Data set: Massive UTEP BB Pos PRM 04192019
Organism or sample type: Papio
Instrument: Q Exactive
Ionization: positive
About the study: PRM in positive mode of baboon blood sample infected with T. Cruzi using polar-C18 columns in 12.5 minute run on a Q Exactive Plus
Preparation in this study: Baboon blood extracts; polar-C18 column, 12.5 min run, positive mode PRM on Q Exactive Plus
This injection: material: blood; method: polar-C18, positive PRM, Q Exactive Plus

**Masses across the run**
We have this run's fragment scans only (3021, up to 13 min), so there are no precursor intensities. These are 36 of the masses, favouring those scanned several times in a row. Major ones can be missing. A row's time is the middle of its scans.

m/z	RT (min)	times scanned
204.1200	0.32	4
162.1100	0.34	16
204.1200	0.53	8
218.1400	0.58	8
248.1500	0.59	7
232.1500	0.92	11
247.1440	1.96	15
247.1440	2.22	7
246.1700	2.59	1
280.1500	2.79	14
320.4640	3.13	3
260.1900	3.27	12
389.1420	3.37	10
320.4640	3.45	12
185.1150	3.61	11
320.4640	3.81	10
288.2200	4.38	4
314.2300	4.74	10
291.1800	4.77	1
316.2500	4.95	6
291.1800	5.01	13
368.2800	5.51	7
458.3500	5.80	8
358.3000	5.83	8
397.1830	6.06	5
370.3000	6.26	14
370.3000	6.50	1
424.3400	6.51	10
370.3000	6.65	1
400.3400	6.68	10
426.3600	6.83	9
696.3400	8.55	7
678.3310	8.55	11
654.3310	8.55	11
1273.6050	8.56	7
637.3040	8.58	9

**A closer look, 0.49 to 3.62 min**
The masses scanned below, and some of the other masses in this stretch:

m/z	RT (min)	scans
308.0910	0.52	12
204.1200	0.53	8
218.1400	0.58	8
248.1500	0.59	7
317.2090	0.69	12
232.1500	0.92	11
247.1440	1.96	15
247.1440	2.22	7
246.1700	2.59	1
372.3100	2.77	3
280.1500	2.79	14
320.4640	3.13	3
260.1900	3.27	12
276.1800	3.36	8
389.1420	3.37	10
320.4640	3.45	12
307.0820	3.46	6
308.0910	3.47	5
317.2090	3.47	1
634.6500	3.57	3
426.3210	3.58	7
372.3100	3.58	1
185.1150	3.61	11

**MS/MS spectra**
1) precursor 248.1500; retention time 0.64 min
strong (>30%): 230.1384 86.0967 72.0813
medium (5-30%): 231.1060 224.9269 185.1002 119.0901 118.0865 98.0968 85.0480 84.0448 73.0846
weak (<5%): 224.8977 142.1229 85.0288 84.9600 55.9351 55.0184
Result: Best ion formula, uncertain: C11H22NO5+. This scan alone may not settle the call. (p = 0.81).
Fragment ions: 55.0184 C3H3O+ | 72.0813 C4H10N+ | 84.0448 C4H6NO+ | 85.0288 C4H5O2+ | 86.0967 C5H12N+ | 98.0968 C6H12N+ | 118.0865 C5H12NO2+ | 142.1229 C8H16NO+ | 230.1384 C11H20NO4+

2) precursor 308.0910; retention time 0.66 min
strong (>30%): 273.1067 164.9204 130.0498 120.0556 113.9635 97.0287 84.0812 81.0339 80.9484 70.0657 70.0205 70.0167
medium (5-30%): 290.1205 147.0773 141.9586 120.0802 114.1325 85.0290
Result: Best ion formula, uncertain: C10H18N3O6S+. (p = 0.51).
Fragment ions: 70.0657 C4H8N+ | 81.0339 C5H5O+ | 84.0812 C5H10N+ | 85.0290 C4H5O2+ | 97.0287 C5H5O2+ | 113.9635 C3NO2S+ | 120.0556 C6H6N3+ | 120.0802 C8H10N+ | 130.0498 C5H8NO3+ | 141.9586 C4NO3S+ | 147.0773 C5H11N2O3+

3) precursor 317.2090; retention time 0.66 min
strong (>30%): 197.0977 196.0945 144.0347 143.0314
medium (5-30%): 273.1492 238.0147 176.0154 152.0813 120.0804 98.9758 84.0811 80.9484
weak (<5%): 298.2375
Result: Best ion formula, uncertain: C15H29N2O5+. This scan alone may not settle the call. Much of the strong signal is not assigned to this ion.

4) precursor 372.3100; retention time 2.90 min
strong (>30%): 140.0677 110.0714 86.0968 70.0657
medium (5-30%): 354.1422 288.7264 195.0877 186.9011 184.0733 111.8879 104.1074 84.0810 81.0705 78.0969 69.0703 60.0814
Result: Composition C21H42NO4+; not identified further. This scan alone may not settle the call. (p = 0.91).
Fragment ions: 60.0814 C3H10N+ | 69.0703 C5H9+ | 70.0657 C4H8N+ | 81.0705 C6H9+ | 84.0810 C5H10N+ | 86.0968 C5H12N+ | 104.1074 C5H14NO+

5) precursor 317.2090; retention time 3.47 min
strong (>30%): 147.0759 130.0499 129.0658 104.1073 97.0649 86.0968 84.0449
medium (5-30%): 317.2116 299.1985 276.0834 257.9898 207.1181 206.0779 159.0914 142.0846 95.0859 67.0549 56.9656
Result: Best ion formula, uncertain: C15H29N2O5+. (p = 0.66).
Fragment ions: 67.0549 C5H7+ | 84.0449 C4H6NO+ | 86.0968 C5H12N+ | 95.0859 C7H11+ | 97.0649 C6H9O+ | 104.1073 C5H14NO+ | 129.0658 C5H9N2O2+ | 130.0499 C5H8NO3+ | 147.0759 C5H11N2O3+ | 159.0914 C10H11N2+ | 299.1985 C15H27N2O4+ | 317.2116 C15H29N2O5+ (precursor)

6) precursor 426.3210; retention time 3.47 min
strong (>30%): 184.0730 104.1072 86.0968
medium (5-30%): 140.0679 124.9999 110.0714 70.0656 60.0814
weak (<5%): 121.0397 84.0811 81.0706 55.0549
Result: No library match. No confident formula. Fragments with one fitting formula: 104.1072 C5H14NO+, 86.0968 C5H12N+, 70.0656 C4H8N+, 60.0814 C3H10N+.

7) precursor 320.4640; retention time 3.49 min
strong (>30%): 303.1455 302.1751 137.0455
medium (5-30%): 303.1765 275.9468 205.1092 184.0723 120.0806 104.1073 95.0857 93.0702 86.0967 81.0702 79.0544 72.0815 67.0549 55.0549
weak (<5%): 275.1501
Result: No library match. No confident formula. Fragments with one fitting formula: 104.1073 C5H14NO+, 95.0857 C7H11+, 93.0702 C7H9+, 86.0967 C5H12N+, 81.0702 C6H9+, 79.0544 C6H7+, 72.0815 C4H10N+, 67.0549 C5H7+, 55.0549 C4H7+.

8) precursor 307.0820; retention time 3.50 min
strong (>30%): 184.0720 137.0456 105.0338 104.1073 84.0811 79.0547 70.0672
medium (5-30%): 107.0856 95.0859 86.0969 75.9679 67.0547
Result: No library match. No confident formula. Fragments with one fitting formula: 107.0856 C8H11+, 104.1073 C5H14NO+, 95.0859 C7H11+, 86.0969 C5H12N+, 84.0811 C5H10N+, 79.0547 C6H7+, 67.0547 C5H7+.

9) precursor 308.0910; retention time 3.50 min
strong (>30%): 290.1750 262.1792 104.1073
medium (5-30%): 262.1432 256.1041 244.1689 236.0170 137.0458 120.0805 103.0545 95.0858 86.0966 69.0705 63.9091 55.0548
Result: Best ion formula, uncertain: C17H11N5Na+. This scan alone may not settle the call.

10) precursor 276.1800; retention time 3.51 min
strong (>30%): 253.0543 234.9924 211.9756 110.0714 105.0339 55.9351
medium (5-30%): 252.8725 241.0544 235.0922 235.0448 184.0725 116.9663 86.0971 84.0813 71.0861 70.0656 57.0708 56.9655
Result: Composition C13H26NO5+; not identified further. This scan alone may not settle the call. Much of the strong signal is not assigned to this ion.

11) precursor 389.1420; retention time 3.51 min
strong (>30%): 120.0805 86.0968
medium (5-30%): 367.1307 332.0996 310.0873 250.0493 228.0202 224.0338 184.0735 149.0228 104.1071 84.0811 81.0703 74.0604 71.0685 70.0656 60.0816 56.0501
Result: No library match. No confident formula. Fragments with one fitting formula: 104.1071 C5H14NO+, 86.0968 C5H12N+, 84.0811 C5H10N+, 81.0703 C6H9+, 74.0604 C3H8NO+, 70.0656 C4H8N+, 60.0816 C3H10N+, 56.0501 C3H6N+.

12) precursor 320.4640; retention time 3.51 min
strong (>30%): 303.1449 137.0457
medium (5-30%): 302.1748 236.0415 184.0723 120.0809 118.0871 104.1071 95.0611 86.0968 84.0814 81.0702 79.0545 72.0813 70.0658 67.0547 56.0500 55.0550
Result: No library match. No confident formula. Fragments with one fitting formula: 120.0809 C8H10N+, 118.0871 C5H12NO2+, 104.1071 C5H14NO+, 95.0611 C5H7N2+, 86.0968 C5H12N+, 84.0814 C5H10N+, 81.0702 C6H9+, 79.0545 C6H7+, 72.0813 C4H10N+, 70.0658 C4H8N+, 67.0547 C5H7+, 56.0500 C3H6N+, 55.0550 C4H7+.

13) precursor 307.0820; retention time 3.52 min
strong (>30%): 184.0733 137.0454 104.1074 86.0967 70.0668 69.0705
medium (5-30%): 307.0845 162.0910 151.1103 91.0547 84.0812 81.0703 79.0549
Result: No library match. No confident formula. Fragments with one fitting formula: 104.1074 C5H14NO+, 91.0547 C7H7+, 86.0967 C5H12N+, 84.0812 C5H10N+, 81.0703 C6H9+, 79.0549 C6H7+, 69.0705 C5H9+.

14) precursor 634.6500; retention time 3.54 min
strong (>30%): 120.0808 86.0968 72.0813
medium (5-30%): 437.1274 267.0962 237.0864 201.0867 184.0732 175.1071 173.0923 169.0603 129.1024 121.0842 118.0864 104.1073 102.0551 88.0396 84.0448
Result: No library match. Tentative formulas, best first: C42H84NO2+, score 0.55. Under C42H84NO2+: assigned product ions: 120.0808 C8H10N+, 118.0864 C5H12NO2+, 104.1073 C5H14NO+, 102.0551 C4H8NO2+, 88.0396 C3H6NO2+, 86.0968 C5H12N+, 84.0448 C4H6NO+, 72.0813 C4H10N+.

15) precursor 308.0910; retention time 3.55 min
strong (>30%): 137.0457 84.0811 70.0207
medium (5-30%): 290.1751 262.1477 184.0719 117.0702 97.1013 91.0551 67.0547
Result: Best ion formula, uncertain: C17H11N5Na+. This scan alone may not settle the call.

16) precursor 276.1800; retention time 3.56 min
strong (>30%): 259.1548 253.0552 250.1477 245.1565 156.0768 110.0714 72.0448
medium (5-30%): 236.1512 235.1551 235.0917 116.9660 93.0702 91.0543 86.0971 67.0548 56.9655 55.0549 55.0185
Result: Composition C13H26NO5+; not identified further. This scan alone may not settle the call.

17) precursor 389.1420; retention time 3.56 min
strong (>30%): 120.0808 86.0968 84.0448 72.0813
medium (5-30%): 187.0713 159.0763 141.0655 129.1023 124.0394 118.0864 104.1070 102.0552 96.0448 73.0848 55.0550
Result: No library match. No confident formula. Fragments with one fitting formula: 118.0864 C5H12NO2+, 104.1070 C5H14NO+, 102.0552 C4H8NO2+, 86.0968 C5H12N+, 84.0448 C4H6NO+, 72.0813 C4H10N+, 55.0550 C4H7+.

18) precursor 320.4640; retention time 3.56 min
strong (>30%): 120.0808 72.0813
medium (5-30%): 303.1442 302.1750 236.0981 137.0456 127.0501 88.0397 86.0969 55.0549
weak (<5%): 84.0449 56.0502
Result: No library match. No confident formula. Fragments with one fitting formula: 88.0397 C3H6NO2+, 86.0969 C5H12N+, 72.0813 C4H10N+, 55.0549 C4H7+.

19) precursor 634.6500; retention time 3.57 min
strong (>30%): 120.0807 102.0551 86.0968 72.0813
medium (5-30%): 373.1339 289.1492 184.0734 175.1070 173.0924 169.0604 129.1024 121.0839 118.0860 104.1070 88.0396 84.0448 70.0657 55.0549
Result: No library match. Tentative formulas, best first: C42H84NO2+, score 0.64. Under C42H84NO2+: fragments: 120.0807 C8H10N+, 118.0860 C5H12NO2+, 104.1070 C5H14NO+, 102.0551 C4H8NO2+, 88.0396 C3H6NO2+, 86.0968 C5H12N+, 84.0448 C4H6NO+, 72.0813 C4H10N+, 70.0657 C4H8N+, 55.0549 C4H7+.

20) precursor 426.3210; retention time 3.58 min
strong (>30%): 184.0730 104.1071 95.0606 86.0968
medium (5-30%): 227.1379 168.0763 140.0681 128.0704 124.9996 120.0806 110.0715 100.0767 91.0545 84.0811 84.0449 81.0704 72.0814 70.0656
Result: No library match. No confident formula. Fragments with one fitting formula: 104.1071 C5H14NO+, 95.0606 C5H7N2+, 91.0545 C7H7+, 86.0968 C5H12N+, 84.0811 C5H10N+, 84.0449 C4H6NO+, 81.0704 C6H9+, 72.0814 C4H10N+, 70.0656 C4H8N+.

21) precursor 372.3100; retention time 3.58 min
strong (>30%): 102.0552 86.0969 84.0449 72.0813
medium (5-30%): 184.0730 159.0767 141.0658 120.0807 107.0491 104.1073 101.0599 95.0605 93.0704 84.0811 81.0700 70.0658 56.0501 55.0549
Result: Best ion formula, uncertain: C21H42NO4+. This spectrum alone may not be enough to confirm it. (p = 0.58).
Fragment ions: 55.0549 C4H7+ | 81.0700 C6H9+ | 93.0704 C7H9+ | 101.0599 C5H9O2+ | 107.0491 C7H7O+

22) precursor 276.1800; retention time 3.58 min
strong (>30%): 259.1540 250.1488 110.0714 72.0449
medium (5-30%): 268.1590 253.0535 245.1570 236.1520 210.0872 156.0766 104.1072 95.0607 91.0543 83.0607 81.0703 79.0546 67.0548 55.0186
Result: C13H26NO5+; most likely C13H25NO5 as [M+H]+. No structure assigned. This scan alone may not settle the call. (p = 0.85).
Fragment ions: 55.0186 C3H3O+ | 67.0548 C5H7+ | 72.0449 C3H6NO+ | 79.0546 C6H7+ | 81.0703 C6H9+ | 91.0543 C7H7+ | 104.1072 C5H14NO+ | 259.1540 C13H23O5+

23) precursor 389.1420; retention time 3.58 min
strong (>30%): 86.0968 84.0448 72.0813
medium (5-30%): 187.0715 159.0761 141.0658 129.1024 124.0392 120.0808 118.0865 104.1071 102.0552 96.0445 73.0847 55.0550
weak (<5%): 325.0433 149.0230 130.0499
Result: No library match. No confident formula. Fragments with one fitting formula: 118.0865 C5H12NO2+, 104.1071 C5H14NO+, 102.0552 C4H8NO2+, 86.0968 C5H12N+, 84.0448 C4H6NO+, 72.0813 C4H10N+, 55.0550 C4H7+.

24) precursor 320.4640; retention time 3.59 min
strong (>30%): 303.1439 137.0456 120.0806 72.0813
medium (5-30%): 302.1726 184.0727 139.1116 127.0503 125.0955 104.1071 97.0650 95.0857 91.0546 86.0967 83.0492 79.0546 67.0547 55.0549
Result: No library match. No confident formula. Fragments with one fitting formula: 104.1071 C5H14NO+, 95.0857 C7H11+, 91.0546 C7H7+, 86.0967 C5H12N+, 79.0546 C6H7+, 72.0813 C4H10N+, 67.0547 C5H7+, 55.0549 C4H7+.

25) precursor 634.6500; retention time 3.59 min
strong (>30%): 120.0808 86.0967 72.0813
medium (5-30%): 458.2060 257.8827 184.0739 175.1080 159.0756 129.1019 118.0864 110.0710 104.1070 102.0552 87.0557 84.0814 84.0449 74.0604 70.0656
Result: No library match. Tentative formulas, best first: C42H84NO2+, score 0.34. Fragments with one fitting formula: 118.0864 C5H12NO2+, 104.1070 C5H14NO+, 102.0552 C4H8NO2+, 87.0557 C3H7N2O+, 86.0967 C5H12N+, 84.0814 C5H10N+, 84.0449 C4H6NO+, 74.0604 C3H8NO+, 72.0813 C4H10N+, 70.0656 C4H8N+.

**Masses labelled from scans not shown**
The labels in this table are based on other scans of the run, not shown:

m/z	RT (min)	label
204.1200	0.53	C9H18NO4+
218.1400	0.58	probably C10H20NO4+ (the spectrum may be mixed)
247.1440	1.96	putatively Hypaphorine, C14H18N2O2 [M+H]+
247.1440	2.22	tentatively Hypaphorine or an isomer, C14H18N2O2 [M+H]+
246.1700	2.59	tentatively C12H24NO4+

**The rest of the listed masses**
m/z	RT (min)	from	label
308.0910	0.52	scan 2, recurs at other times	tentatively C10H18N3O6S+ (perhaps background, or a peak's tail)
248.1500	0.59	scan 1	tentatively C11H22NO5+
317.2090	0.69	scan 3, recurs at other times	tentatively C15H29N2O5+ (the spectrum may be mixed) (perhaps background, or a peak's tail)
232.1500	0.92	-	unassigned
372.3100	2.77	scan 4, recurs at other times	probably C21H42NO4+ (perhaps background, or a peak's tail)
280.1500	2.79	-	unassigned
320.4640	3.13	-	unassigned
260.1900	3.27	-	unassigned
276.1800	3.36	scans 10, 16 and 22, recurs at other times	probably C13H25NO5 [M+H]+ (perhaps background, or a peak's tail)
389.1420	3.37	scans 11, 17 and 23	unassigned
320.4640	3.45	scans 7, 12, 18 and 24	unassigned
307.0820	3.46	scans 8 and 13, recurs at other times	unassigned (perhaps background, or a peak's tail)
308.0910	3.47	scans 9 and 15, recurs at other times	tentatively C17H11N5Na+ (perhaps background, or a peak's tail)
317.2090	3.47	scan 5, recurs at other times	tentatively C15H29N2O5+ (perhaps background, or a peak's tail)
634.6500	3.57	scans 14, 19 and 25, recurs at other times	unassigned (perhaps background, or a peak's tail)
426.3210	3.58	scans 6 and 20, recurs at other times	unassigned (perhaps background, or a peak's tail)
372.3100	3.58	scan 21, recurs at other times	tentatively C21H42NO4+ (perhaps background, or a peak's tail)
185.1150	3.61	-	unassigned